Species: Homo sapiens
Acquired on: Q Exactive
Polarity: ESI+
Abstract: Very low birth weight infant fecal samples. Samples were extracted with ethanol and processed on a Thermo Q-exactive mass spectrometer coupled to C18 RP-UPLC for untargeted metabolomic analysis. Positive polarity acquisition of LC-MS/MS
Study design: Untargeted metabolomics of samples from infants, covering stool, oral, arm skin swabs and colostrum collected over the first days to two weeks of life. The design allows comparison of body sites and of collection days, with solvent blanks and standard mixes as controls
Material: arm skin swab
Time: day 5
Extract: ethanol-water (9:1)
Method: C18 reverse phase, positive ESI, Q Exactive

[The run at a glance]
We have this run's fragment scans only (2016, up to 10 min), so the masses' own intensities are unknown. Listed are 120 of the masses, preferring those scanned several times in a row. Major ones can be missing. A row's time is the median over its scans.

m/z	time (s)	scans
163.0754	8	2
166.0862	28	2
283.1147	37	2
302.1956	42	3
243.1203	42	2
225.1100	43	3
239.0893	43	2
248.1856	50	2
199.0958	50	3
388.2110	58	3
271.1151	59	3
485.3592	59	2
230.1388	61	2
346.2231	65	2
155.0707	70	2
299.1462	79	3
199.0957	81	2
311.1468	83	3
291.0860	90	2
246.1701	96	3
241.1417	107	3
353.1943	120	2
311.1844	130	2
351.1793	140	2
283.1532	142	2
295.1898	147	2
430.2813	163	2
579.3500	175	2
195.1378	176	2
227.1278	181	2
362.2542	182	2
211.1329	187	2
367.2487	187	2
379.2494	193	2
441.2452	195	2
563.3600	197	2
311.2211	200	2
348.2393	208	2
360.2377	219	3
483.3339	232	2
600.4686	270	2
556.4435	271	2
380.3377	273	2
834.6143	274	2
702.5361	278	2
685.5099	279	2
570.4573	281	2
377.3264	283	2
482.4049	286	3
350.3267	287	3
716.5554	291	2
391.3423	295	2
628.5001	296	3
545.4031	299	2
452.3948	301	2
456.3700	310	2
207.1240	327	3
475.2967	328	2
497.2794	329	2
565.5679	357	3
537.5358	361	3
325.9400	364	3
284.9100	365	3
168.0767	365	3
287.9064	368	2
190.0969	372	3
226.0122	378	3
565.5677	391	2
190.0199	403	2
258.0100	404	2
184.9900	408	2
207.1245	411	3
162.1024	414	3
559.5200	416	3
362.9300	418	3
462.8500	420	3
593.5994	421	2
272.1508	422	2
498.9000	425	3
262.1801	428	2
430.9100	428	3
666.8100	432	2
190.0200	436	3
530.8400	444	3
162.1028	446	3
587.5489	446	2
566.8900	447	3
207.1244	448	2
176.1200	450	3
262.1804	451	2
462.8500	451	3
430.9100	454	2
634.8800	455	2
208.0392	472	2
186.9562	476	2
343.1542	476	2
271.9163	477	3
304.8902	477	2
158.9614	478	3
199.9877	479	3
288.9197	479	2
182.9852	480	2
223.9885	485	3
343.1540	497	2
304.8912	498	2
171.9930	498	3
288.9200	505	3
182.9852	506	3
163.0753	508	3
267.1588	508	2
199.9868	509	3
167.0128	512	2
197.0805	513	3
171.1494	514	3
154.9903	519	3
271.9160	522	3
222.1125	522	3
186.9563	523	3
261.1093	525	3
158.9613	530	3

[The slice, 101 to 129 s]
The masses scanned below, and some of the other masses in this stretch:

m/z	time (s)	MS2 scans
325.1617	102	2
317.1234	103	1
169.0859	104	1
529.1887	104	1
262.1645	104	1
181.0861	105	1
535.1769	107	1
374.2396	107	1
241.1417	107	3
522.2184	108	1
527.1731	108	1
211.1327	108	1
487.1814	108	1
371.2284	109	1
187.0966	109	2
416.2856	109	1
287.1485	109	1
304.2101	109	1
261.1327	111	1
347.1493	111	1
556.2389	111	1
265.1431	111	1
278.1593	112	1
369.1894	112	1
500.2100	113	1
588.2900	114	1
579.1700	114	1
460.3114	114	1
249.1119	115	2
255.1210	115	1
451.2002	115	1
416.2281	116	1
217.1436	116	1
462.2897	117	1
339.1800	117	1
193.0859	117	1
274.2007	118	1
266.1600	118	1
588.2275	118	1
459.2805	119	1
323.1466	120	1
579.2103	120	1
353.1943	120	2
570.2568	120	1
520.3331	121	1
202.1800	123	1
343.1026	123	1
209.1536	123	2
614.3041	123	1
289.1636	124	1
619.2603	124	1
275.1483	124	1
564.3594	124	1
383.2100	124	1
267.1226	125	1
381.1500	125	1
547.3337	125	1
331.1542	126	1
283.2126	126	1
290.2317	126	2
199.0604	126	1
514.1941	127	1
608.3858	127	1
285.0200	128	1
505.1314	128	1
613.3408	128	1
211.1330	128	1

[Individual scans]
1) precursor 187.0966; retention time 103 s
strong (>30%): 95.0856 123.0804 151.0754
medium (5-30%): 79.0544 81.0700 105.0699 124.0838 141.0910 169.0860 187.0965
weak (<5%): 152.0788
The ion is C9H15O4+. Estimated probability 1.00.
Peak formulas, by exact mass:
  187.0965 = C9H15O4+ precursor
  169.0860 = C9H13O3+
  151.0754 = C9H11O2+
  141.0910 = C8H13O2+
  105.0699 = C8H9+
  95.0856 = C7H11+
  81.0700 = C6H9+
  79.0544 = C6H7+

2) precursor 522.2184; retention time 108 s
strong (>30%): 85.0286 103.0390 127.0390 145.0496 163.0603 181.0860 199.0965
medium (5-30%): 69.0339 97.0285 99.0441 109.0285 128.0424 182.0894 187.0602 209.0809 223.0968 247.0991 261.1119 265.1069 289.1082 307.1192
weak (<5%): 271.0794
C22H36NO13+; most likely C22H32O13 as [M+NH4]+. No structure assigned. Estimated probability 0.99.
Peak formulas, by exact mass:
  271.0794 = C12H15O7+
  265.1069 = C14H17O5+
  261.1119 = C15H17O4+
  223.0968 = C12H15O4+
  209.0809 = C11H13O4+
  199.0965 = C10H15O4+
  187.0602 = C8H11O5+
  181.0860 = C10H13O3+
  163.0603 = C6H11O5+
  145.0496 = C6H9O4+
  127.0390 = C6H7O3+
  109.0285 = C6H5O2+
  103.0390 = C4H7O3+
  99.0441 = C5H7O2+
  97.0285 = C5H5O2+
  85.0286 = C4H5O2+
  69.0339 = C4H5O+

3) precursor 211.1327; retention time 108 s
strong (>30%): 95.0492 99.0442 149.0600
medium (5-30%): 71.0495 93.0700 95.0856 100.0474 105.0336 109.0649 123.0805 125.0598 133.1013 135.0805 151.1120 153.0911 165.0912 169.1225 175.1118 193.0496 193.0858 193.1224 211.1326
The ion is C12H19O3+. Estimated probability 1.00.
Peak formulas, by exact mass:
  211.1326 = C12H19O3+ precursor
  193.1224 = C12H17O2+
  175.1118 = C12H15O+
  169.1225 = C10H17O2+
  165.0912 = C10H13O2+
  153.0911 = C9H13O2+
  151.1120 = C10H15O+
  149.0600 = C9H9O2+
  135.0805 = C9H11O+
  133.1013 = C10H13+
  125.0598 = C7H9O2+
  109.0649 = C7H9O+
  105.0336 = C7H5O+
  99.0442 = C5H7O2+
  95.0856 = C7H11+
  95.0492 = C6H7O+
  93.0700 = C7H9+
  71.0495 = C4H7O+

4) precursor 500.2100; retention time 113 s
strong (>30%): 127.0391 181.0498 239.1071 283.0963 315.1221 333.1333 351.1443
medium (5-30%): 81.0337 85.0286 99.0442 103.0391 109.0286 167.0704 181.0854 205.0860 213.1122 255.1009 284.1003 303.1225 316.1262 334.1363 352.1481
C23H34NO11+; most likely C23H30O11 as [M+NH4]+. No structure assigned. Estimated probability 0.93.
Peak formulas, by exact mass:
  351.1443 = C18H23O7+
  333.1333 = C18H21O6+
  303.1225 = C17H19O5+
  255.1009 = C16H15O3+
  239.1071 = C16H15O2+
  213.1122 = C11H17O4+
  205.0860 = C12H13O3+
  181.0854 = C10H13O3+
  181.0498 = C9H9O4+
  167.0704 = C9H11O3+
  127.0391 = C6H7O3+
  109.0286 = C6H5O2+
  103.0391 = C4H7O3+
  99.0442 = C5H7O2+
  85.0286 = C4H5O2+
  81.0337 = C5H5O+

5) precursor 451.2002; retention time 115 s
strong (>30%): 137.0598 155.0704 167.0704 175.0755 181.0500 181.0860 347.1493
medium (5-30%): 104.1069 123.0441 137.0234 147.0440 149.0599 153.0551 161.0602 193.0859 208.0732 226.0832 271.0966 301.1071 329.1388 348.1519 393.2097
C23H31O9+; most likely C23H30O9 as [M+H]+. No structure assigned. Estimated probability 0.91.
Peak formulas, by exact mass:
  347.1493 = C19H23O6+
  329.1388 = C19H21O5+
  301.1071 = C17H17O5+
  271.0966 = C16H15O4+
  226.0832 = C11H14O5+•
  208.0732 = C11H12O4+•
  193.0859 = C11H13O3+
  181.0860 = C10H13O3+
  181.0500 = C9H9O4+
  175.0755 = C11H11O2+
  167.0704 = C9H11O3+
  161.0602 = C10H9O2+
  155.0704 = C8H11O3+
  153.0551 = C8H9O3+
  149.0599 = C9H9O2+
  147.0440 = C9H7O2+
  137.0598 = C8H9O2+
  137.0234 = C7H5O3+
  123.0441 = C7H7O2+

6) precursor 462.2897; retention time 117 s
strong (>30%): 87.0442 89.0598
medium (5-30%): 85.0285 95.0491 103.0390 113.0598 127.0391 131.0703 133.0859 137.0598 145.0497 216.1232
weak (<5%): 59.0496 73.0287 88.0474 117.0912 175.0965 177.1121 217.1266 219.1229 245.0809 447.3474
C19H44NO11+; most likely C19H40O11 as [M+NH4]+. No structure assigned. Estimated probability 0.74.
Peak formulas, by exact mass:
  219.1229 = C10H19O5+
  216.1232 = C10H18NO4+
  175.0965 = C8H15O4+
  145.0497 = C6H9O4+
  137.0598 = C8H9O2+
  133.0859 = C6H13O3+
  131.0703 = C6H11O3+
  127.0391 = C6H7O3+
  113.0598 = C6H9O2+
  103.0390 = C4H7O3+
  95.0491 = C6H7O+
  89.0598 = C4H9O2+
  87.0442 = C4H7O2+
  85.0285 = C4H5O2+
  73.0287 = C3H5O2+
Structure candidates for C19H40O11 [M+NH4]+, most likely first:
  COC(O)COCCOCCOCCOCCOCCOCCOCCOCCO (0.18)
  OCCOCCOCCOCCOCCOCCOCCOCCOCCOCO (0.05)
  something else (0.77)

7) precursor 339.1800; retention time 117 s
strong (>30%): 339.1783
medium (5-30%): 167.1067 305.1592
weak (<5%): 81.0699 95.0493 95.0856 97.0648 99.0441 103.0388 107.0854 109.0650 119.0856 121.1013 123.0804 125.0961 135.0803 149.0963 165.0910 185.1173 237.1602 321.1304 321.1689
Neutral losses: H2O to 321.1689. By mass alone: 119.0856 C9H11+, 107.0854 C8H11+, 103.0388 C4H7O3+, 95.0856 C7H11+, 81.0699 C6H9+.

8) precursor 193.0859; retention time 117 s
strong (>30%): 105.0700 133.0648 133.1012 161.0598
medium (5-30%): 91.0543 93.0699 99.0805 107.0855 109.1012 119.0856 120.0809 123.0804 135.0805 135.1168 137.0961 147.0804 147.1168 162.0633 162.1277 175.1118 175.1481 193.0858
Formula only (level 4): ion C11H13O3+; adduct uncertain.
Peak formulas, by exact mass:
  193.0858 = C11H13O3+ precursor
  161.0598 = C10H9O2+
  147.0804 = C10H11O+
  137.0961 = C9H13O+
  135.0805 = C9H11O+
  133.0648 = C9H9O+
  119.0856 = C9H11+
  109.1012 = C8H13+
  107.0855 = C8H11+
  105.0700 = C8H9+
  93.0699 = C7H9+
  91.0543 = C7H7+

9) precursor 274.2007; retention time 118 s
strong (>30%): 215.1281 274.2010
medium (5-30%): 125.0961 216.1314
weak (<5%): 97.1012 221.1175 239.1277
C14H28NO4+; most likely C14H28NO4 as [M]+. No structure assigned. Estimated probability 0.85.
Peak formulas, by exact mass:
  274.2010 = C14H28NO4+ precursor
  215.1281 = C11H19O4+
  125.0961 = C8H13O+
  97.1012 = C7H13+
Structure candidates for C14H28NO4 [M]+, most likely first:
  2-(8-carboxyoctanoyloxy)ethyl-trimethylazanium, C[N+](C)(C)CCOC(=O)CCCCCCCC(=O)O (in silico) (0.11)
  something else (0.89)

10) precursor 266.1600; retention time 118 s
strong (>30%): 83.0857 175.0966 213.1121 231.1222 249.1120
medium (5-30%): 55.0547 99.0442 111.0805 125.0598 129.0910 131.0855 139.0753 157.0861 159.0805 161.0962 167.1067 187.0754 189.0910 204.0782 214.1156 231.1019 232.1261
The ion is C11H24NO6+. Estimated probability 0.99.
Peak formulas, by exact mass:
  231.1222 = C11H19O5+
  213.1121 = C11H17O4+
  175.0966 = C8H15O4+
  167.1067 = C10H15O2+
  157.0861 = C8H13O3+
  139.0753 = C8H11O2+
  131.0855 = C10H11+
  129.0910 = C7H13O2+
  125.0598 = C7H9O2+
  111.0805 = C7H11O+
  99.0442 = C5H7O2+
  83.0857 = C6H11+
  55.0547 = C4H7+

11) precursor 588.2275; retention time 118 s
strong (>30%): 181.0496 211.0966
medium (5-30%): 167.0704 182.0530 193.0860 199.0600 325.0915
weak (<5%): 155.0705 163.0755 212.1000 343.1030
C26H38NO14+; most likely C26H34O14 as [M+NH4]+. No structure assigned. Estimated probability 0.73.
Peak formulas, by exact mass:
  343.1030 = C15H19O9+
  325.0915 = C15H17O8+
  211.0966 = C11H15O4+
  199.0600 = C9H11O5+
  193.0860 = C11H13O3+
  181.0496 = C9H9O4+
  167.0704 = C9H11O3+

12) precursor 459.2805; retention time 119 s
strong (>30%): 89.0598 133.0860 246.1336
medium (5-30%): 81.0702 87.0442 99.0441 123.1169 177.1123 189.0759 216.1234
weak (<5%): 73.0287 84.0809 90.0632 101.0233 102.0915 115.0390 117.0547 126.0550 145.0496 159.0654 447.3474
Likely decaethylene glycol, OCCOCCOCCOCCOCCOCCOCCOCCOCCOCCO (C20H42O11, [M+H]+). Estimated probability 0.75.
Peak formulas, by exact mass:
  189.0759 = C8H13O5+
  177.1123 = C8H17O4+ from *CCOCCOCCOCCO
  159.0654 = C7H11O4+
  133.0860 = C6H13O3+ from *CCOCCOCCO
  123.1169 = C9H15+
  99.0441 = C5H7O2+
  89.0598 = C4H9O2+ from *CCOCCO
  87.0442 = C4H7O2+
  81.0702 = C6H9+
Structure candidates for C20H42O11 [M+H]+, most likely first:
  decaethylene glycol, OCCOCCOCCOCCOCCOCCOCCOCCOCCOCCO (0.75)
  something else (0.25)

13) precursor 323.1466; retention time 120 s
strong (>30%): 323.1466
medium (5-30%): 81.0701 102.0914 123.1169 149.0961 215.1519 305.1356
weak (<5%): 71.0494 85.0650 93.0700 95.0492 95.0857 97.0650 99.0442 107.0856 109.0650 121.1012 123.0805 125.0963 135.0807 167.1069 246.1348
C15H24NaO6+; most likely C15H24O6 as [M+Na]+. No structure assigned. A better scan would help confirm this. Estimated probability 0.88.
Peak formulas, by exact mass:
  323.1466 = C15H24NaO6+ precursor
  305.1356 = C15H22NaO5+
  167.1069 = C10H15O2+
  149.0961 = C10H13O+
  135.0807 = C9H11O+
  125.0963 = C8H13O+
  123.1169 = C9H15+
  109.0650 = C7H9O+
  107.0856 = C8H11+
  99.0442 = C5H7O2+
  97.0650 = C6H9O+
  95.0857 = C7H11+
  95.0492 = C6H7O+
  93.0700 = C7H9+
  85.0650 = C5H9O+
  81.0701 = C6H9+
  71.0494 = C4H7O+

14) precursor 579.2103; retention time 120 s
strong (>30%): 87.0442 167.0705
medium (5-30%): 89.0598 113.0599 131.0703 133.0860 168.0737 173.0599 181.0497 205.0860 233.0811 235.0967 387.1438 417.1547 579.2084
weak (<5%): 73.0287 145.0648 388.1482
Tentative composition C28H35O13+. Estimated probability 0.58.
Peak formulas, by exact mass:
  579.2084 = C28H35O13+ precursor
  417.1547 = C22H25O8+
  387.1438 = C21H23O7+
  235.0967 = C13H15O4+
  233.0811 = C13H13O4+
  205.0860 = C12H13O3+
  181.0497 = C9H9O4+
  173.0599 = C11H9O2+
  167.0705 = C9H11O3+
  133.0860 = C6H13O3+
  131.0703 = C6H11O3+
  113.0599 = C6H9O2+
  89.0598 = C4H9O2+
  87.0442 = C4H7O2+

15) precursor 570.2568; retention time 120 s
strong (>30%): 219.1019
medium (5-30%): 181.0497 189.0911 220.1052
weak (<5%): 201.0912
Tentatively 5'-Methoxyisolariciresinol 3alpha-O-beta-glucopyranoside, COc1cc2c(cc1O)C(c1cc(OC)c(O)c(OC)c1)C(COC1OC(CO)C(O)C(O)C1O)C(CO)C2 or a related isomer (C27H36O12, [M+NH4]+). Estimated probability 0.53.
Peak formulas, by exact mass:
  219.1019 = C13H15O3+
  189.0911 = C12H13O2+
  181.0497 = C9H9O4+
Structure candidates for C27H36O12 [M+NH4]+, most likely first:
  5'-Methoxyisolariciresinol 3alpha-O-beta-glucopyranoside, COc1cc2c(cc1O)C(c1cc(OC)c(O)c(OC)c1)C(COC1OC(CO)C(O)C(O)C1O)C(CO)C2 (0.18)
  Lyoniside, COc1cc(C2c3c(cc(OC)c(O)c3OC)CC(CO)C2COC2OCC(O)C(O)C2O)cc(OC)c1O (0.13)
  something else (0.69)

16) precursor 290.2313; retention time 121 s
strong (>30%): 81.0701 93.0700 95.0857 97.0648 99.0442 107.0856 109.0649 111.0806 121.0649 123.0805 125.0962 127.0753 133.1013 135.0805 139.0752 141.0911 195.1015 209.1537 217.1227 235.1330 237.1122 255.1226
Tentative composition C15H32NO4+. Estimated probability 0.61.
Peak formulas, by exact mass:
  209.1537 = C13H21O2+
  141.0911 = C8H13O2+
  139.0752 = C8H11O2+
  135.0805 = C9H11O+
  133.1013 = C10H13+
  127.0753 = C7H11O2+
  125.0962 = C8H13O+
  121.0649 = C8H9O+
  111.0806 = C7H11O+
  109.0649 = C7H9O+
  107.0856 = C8H11+
  99.0442 = C5H7O2+
  97.0648 = C6H9O+
  95.0857 = C7H11+
  93.0700 = C7H9+
  81.0701 = C6H9+

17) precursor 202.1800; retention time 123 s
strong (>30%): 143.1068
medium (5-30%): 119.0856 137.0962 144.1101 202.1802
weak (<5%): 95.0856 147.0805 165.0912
[M]+ of C11H24NO2; best candidate, uncertain: Hexanoylcholine, CCCCCC(=O)OCC[N+](C)(C)C. A better scan would help confirm this. Estimated probability 0.55.
Peak formulas, by exact mass:
  202.1802 = C11H24NO2+ precursor
  143.1068 = C8H15O2+
Structure candidates for C11H24NO2 [M]+, most likely first:
  Hexanoylcholine, CCCCCC(=O)OCC[N+](C)(C)C (0.55)
  something else (0.45)

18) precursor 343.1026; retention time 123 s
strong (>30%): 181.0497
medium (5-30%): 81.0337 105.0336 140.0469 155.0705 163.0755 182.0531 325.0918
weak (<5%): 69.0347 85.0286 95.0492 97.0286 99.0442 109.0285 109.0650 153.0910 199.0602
Tentatively COc1cc(C(=O)OCC2OC(O)C(O)C(O)C2O)cc(OC)c1O or a related isomer (C15H20O10, [M+H-H2O]+). Estimated probability 0.53. Class: Tannins.
Peak formulas, by exact mass:
  325.0918 = C15H17O8+
  181.0497 = C9H9O4+
  163.0755 = C10H11O2+
  155.0705 = C8H11O3+
  105.0336 = C7H5O+
  99.0442 = C5H7O2+
  85.0286 = C4H5O2+
  81.0337 = C5H5O+

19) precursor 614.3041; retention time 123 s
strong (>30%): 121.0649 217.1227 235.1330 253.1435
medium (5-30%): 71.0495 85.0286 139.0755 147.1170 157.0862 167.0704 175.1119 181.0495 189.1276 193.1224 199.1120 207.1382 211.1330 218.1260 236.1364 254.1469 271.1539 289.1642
Tentatively CC(CC=CCC(C)C(CC(=O)O)OC1OC(COC2OC(C)C(O)C(O)C2O)C(O)C(O)C1O)C(O)CC(=O)O or a related isomer (C26H44O15, [M+NH4]+). Estimated probability 0.50.
Peak formulas, by exact mass:
  289.1642 = C14H25O6+
  271.1539 = C14H23O5+
  253.1435 = C14H21O4+
  235.1330 = C14H19O3+
  217.1227 = C14H17O2+
  211.1330 = C12H19O3+
  207.1382 = C13H19O2+
  199.1120 = C14H15O+
  193.1224 = C12H17O2+
  189.1276 = C13H17O+
  181.0495 = C9H9O4+
  175.1119 = C12H15O+
  167.0704 = C9H11O3+
  157.0862 = C8H13O3+
  147.1170 = C11H15+
  139.0755 = C8H11O2+
  121.0649 = C8H9O+
  85.0286 = C4H5O2+
  71.0495 = C4H7O+
Structure candidates for C26H44O15 [M+NH4]+, most likely first:
  CC(CC=CCC(C)C(CC(=O)O)OC1OC(COC2OC(C)C(O)C(O)C2O)C(O)C(O)C1O)C(O)CC(=O)O (0.11)
  something else (0.89)

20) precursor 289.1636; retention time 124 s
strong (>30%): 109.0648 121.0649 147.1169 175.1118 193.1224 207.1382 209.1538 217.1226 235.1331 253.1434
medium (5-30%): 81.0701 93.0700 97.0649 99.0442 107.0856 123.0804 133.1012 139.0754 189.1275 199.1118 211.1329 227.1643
C14H25O6+; most likely C14H24O6 as [M+H]+. No structure assigned. Estimated probability 0.93.
Peak formulas, by exact mass:
  253.1434 = C14H21O4+
  235.1331 = C14H19O3+
  227.1643 = C13H23O3+
  217.1226 = C14H17O2+
  211.1329 = C12H19O3+
  209.1538 = C13H21O2+
  207.1382 = C13H19O2+
  199.1118 = C14H15O+
  193.1224 = C12H17O2+
  189.1275 = C13H17O+
  175.1118 = C12H15O+
  147.1169 = C11H15+
  139.0754 = C8H11O2+
  133.1012 = C10H13+
  121.0649 = C8H9O+
  109.0648 = C7H9O+
  107.0856 = C8H11+
  99.0442 = C5H7O2+
  97.0649 = C6H9O+
  93.0700 = C7H9+
  81.0701 = C6H9+
Structure candidates for C14H24O6 [M+H]+, most likely first:
  3,10-dihydroxy-4,9-dimethyldodec-6-enedioic acid, CC(CC=CCC(C)C(O)CC(=O)O)C(O)CC(=O)O (0.20)
  something else (0.80)

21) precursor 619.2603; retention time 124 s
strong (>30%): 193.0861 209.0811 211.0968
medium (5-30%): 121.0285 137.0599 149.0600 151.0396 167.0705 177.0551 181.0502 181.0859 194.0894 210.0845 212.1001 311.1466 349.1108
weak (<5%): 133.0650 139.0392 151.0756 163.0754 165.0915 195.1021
Appears at about the same time as scan 19, and the two masses fit one molecule, C26H44O15, as [M+NH4]+ there and [M+Na]+ here. The ion is then C26H44NaO15+.
Peak formulas, by exact mass:
  311.1466 = C14H24NaO6+
  211.0968 = C11H15O4+
  209.0811 = C11H13O4+
  195.1021 = C11H15O3+
  193.0861 = C11H13O3+
  181.0859 = C10H13O3+
  181.0502 = C9H9O4+
  177.0551 = C10H9O3+
  167.0705 = C9H11O3+
  163.0754 = C10H11O2+
  151.0756 = C9H11O2+
  151.0396 = C8H7O3+
  149.0600 = C9H9O2+
  137.0599 = C8H9O2+
  121.0285 = C7H5O2+

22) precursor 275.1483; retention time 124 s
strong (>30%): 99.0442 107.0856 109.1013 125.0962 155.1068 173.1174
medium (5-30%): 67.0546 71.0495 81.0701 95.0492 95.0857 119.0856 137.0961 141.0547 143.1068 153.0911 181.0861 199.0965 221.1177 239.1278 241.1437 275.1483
The ion is C13H23O6+. Estimated probability 0.95.
Peak formulas, by exact mass:
  275.1483 = C13H23O6+ precursor
  239.1278 = C13H19O4+
  221.1177 = C13H17O3+
  199.0965 = C10H15O4+
  181.0861 = C10H13O3+
  173.1174 = C9H17O3+
  155.1068 = C9H15O2+
  153.0911 = C9H13O2+
  143.1068 = C8H15O2+
  141.0547 = C7H9O3+
  137.0961 = C9H13O+
  125.0962 = C8H13O+
  119.0856 = C9H11+
  109.1013 = C8H13+
  107.0856 = C8H11+
  99.0442 = C5H7O2+
  95.0857 = C7H11+
  95.0492 = C6H7O+
  81.0701 = C6H9+
  71.0495 = C4H7O+
  67.0546 = C5H7+

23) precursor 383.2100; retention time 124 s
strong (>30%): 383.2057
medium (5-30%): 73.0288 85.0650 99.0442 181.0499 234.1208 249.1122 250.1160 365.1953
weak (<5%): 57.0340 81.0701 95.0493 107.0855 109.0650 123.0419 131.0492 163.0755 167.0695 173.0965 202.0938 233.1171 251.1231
By mass alone: 107.0855 C8H11+, 81.0701 C6H9+, 73.0288 C3H5O2+, 57.0340 C3H5O+.

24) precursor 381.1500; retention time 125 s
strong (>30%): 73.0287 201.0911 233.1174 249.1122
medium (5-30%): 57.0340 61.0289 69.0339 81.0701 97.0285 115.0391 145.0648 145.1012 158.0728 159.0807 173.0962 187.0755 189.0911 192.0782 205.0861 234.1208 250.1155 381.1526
By mass alone: 145.1012 C11H13+, 115.0391 C5H7O3+, 81.0701 C6H9+, 73.0287 C3H5O2+, 61.0289 C2H5O2+, 57.0340 C3H5O+.

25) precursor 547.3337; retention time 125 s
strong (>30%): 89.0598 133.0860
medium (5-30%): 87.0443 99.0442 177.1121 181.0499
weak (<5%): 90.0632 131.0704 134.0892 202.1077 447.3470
Likely dodecaethylene glycol, OCCOCCOCCOCCOCCOCCOCCOCCOCCOCCOCCOCCO (C24H50O13, [M+H]+). Estimated probability 0.82.
Peak formulas, by exact mass:
  181.0499 = C9H9O4+
  177.1121 = C8H17O4+ from *CCOCCOCCOCCO
  133.0860 = C6H13O3+ from *CCOCCOCCO
  99.0442 = C5H7O2+
  89.0598 = C4H9O2+ from *CCOCCO
  87.0443 = C4H7O2+
Structure candidates for C24H50O13 [M+H]+, most likely first:
  dodecaethylene glycol, OCCOCCOCCOCCOCCOCCOCCOCCOCCOCCOCCOCCO (0.82)
  something else (0.18)

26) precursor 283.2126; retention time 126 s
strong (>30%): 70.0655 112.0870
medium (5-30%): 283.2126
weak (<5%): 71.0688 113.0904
By mass alone: 70.0655 C4H8N+. Possible markers: 70.0655 (proline immonium). Formula candidates: C14H27N4O2+ 0.48.

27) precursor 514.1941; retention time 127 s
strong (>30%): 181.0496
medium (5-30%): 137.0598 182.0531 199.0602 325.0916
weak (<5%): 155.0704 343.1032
Tentatively COc1cc(CO)ccc1OC1OC(COC(=O)c2cc(OC)c(O)c(OC)c2)C(O)C(O)C1O or a related isomer (C23H28O12, [M+NH4]+). Estimated probability 0.58. Class: Tannins.
Peak formulas, by exact mass:
  325.0916 = C15H17O8+
  199.0602 = C9H11O5+
  181.0496 = C9H9O4+
  155.0704 = C8H11O3+
  137.0598 = C8H9O2+

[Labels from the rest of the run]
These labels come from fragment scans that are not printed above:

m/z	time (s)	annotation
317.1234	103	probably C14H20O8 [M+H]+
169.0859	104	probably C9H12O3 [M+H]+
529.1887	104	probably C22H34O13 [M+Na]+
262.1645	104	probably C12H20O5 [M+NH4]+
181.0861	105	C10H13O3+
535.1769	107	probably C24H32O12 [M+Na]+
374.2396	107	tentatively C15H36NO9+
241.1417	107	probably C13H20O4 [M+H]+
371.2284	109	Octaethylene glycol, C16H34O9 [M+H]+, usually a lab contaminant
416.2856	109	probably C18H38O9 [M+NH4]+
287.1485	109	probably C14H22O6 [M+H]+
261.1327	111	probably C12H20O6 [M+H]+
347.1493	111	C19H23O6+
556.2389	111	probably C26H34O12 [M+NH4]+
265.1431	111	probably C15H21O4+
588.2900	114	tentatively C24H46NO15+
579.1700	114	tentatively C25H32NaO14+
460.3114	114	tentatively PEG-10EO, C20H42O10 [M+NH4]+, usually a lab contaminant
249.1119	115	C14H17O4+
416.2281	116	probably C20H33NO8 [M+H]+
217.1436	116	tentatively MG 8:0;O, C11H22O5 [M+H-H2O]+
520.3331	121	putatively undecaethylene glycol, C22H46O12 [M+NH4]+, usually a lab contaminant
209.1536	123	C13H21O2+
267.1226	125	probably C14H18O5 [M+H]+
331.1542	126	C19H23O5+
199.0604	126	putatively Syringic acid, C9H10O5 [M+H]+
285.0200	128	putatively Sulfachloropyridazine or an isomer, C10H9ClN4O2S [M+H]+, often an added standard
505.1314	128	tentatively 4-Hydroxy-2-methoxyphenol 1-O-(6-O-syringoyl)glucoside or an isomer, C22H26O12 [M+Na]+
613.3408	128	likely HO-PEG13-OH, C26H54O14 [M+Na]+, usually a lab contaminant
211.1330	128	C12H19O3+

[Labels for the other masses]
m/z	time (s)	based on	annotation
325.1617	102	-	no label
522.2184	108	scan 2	probably C22H32O13 [M+NH4]+
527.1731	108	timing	probably [M+Na]+ of the molecule that gives 522.2184 (C22H32O13)
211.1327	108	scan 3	C12H19O3+
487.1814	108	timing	probably [M+H-H2O]+ of the molecule that gives 522.2184 (C22H32O13)
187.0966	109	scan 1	C9H15O4+
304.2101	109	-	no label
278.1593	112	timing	probably [M+NH4]+ of the molecule that gives 261.1327 (C12H20O6)
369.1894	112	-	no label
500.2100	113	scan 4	probably C23H30O11 [M+NH4]+
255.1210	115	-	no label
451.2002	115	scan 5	probably C23H30O9 [M+H]+
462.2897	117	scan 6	probably C19H40O11 [M+NH4]+
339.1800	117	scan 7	no label
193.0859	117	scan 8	C11H13O3+
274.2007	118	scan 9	probably C14H28NO4 [M]+
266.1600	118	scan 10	C11H24NO6+
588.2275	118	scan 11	probably C26H34O14 [M+NH4]+
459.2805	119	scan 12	likely decaethylene glycol, C20H42O11 [M+H]+, usually a lab contaminant
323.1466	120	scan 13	probably C15H24O6 [M+Na]+
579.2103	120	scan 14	tentatively C28H35O13+
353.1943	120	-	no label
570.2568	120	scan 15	tentatively 5'-Methoxyisolariciresinol 3alpha-O-beta-glucopyranoside or an isomer, C27H36O12 [M+NH4]+
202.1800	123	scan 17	tentatively Hexanoylcholine, C11H24NO2 [M]+
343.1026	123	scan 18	tentatively COc1cc(C(=O)OCC2OC(O)C(O)C(O)C2O)cc(OC)c1O or an isomer, C15H20O10 [M+H-H2O]+
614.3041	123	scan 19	tentatively CC(CC=CCC(C)C(CC(=O)O)OC1OC(COC2OC(C)C(O)C(O)C2O)C(O)C(O)C1O)C(O)CC(=O)O or an isomer, C26H44O15 [M+NH4]+
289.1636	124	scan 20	probably C14H24O6 [M+H]+
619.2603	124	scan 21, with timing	probably [M+Na]+ of the molecule that gives 614.3041 (C26H44O15)
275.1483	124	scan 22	C13H23O6+
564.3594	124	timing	probably [M+NH4]+ of the molecule that gives 547.3337 (likely dodecaethylene glycol), usually a lab contaminant
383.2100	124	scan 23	no label
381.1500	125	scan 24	no label
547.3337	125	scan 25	likely dodecaethylene glycol, C24H50O13 [M+H]+, usually a lab contaminant
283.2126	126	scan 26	no label
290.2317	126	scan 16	tentatively C15H32NO4+
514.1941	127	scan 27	tentatively COc1cc(CO)ccc1OC1OC(COC(=O)c2cc(OC)c(O)c(OC)c2)C(O)C(O)C1O or an isomer, C23H28O12 [M+NH4]+
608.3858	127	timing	probably [M+NH4]+ of the molecule that gives 613.3408 (likely HO-PEG13-OH), usually a lab contaminant

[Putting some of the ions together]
- At 108 s, 3 masses probably come from one molecule, C22H32O13: 522.2184 [M+NH4]+, 527.1731 [M+Na]+ and 487.1814 [M+H-H2O]+.
- At 111 s, 2 masses probably come from one molecule, C12H20O6: 261.1327 [M+H]+ and 278.1593 [M+NH4]+.
- At 123 s, 2 masses probably come from one molecule, tentatively CC(CC=CCC(C)C(CC(=O)O)OC1OC(COC2OC(C)C(O)C(O)C2O)C(O)C(O)C1O)C(O)CC(=O)O or an isomer (C26H44O15): 614.3041 [M+NH4]+ and 619.2603 [M+Na]+.
- At 125 s, 2 masses probably come from one molecule, likely dodecaethylene glycol (C24H50O13), usually a lab contaminant: 547.3337 [M+H]+ and 564.3594 [M+NH4]+.
- At 128 s, 2 masses probably come from one molecule, likely HO-PEG13-OH (C26H54O14), usually a lab contaminant: 613.3408 [M+Na]+ and 608.3858 [M+NH4]+.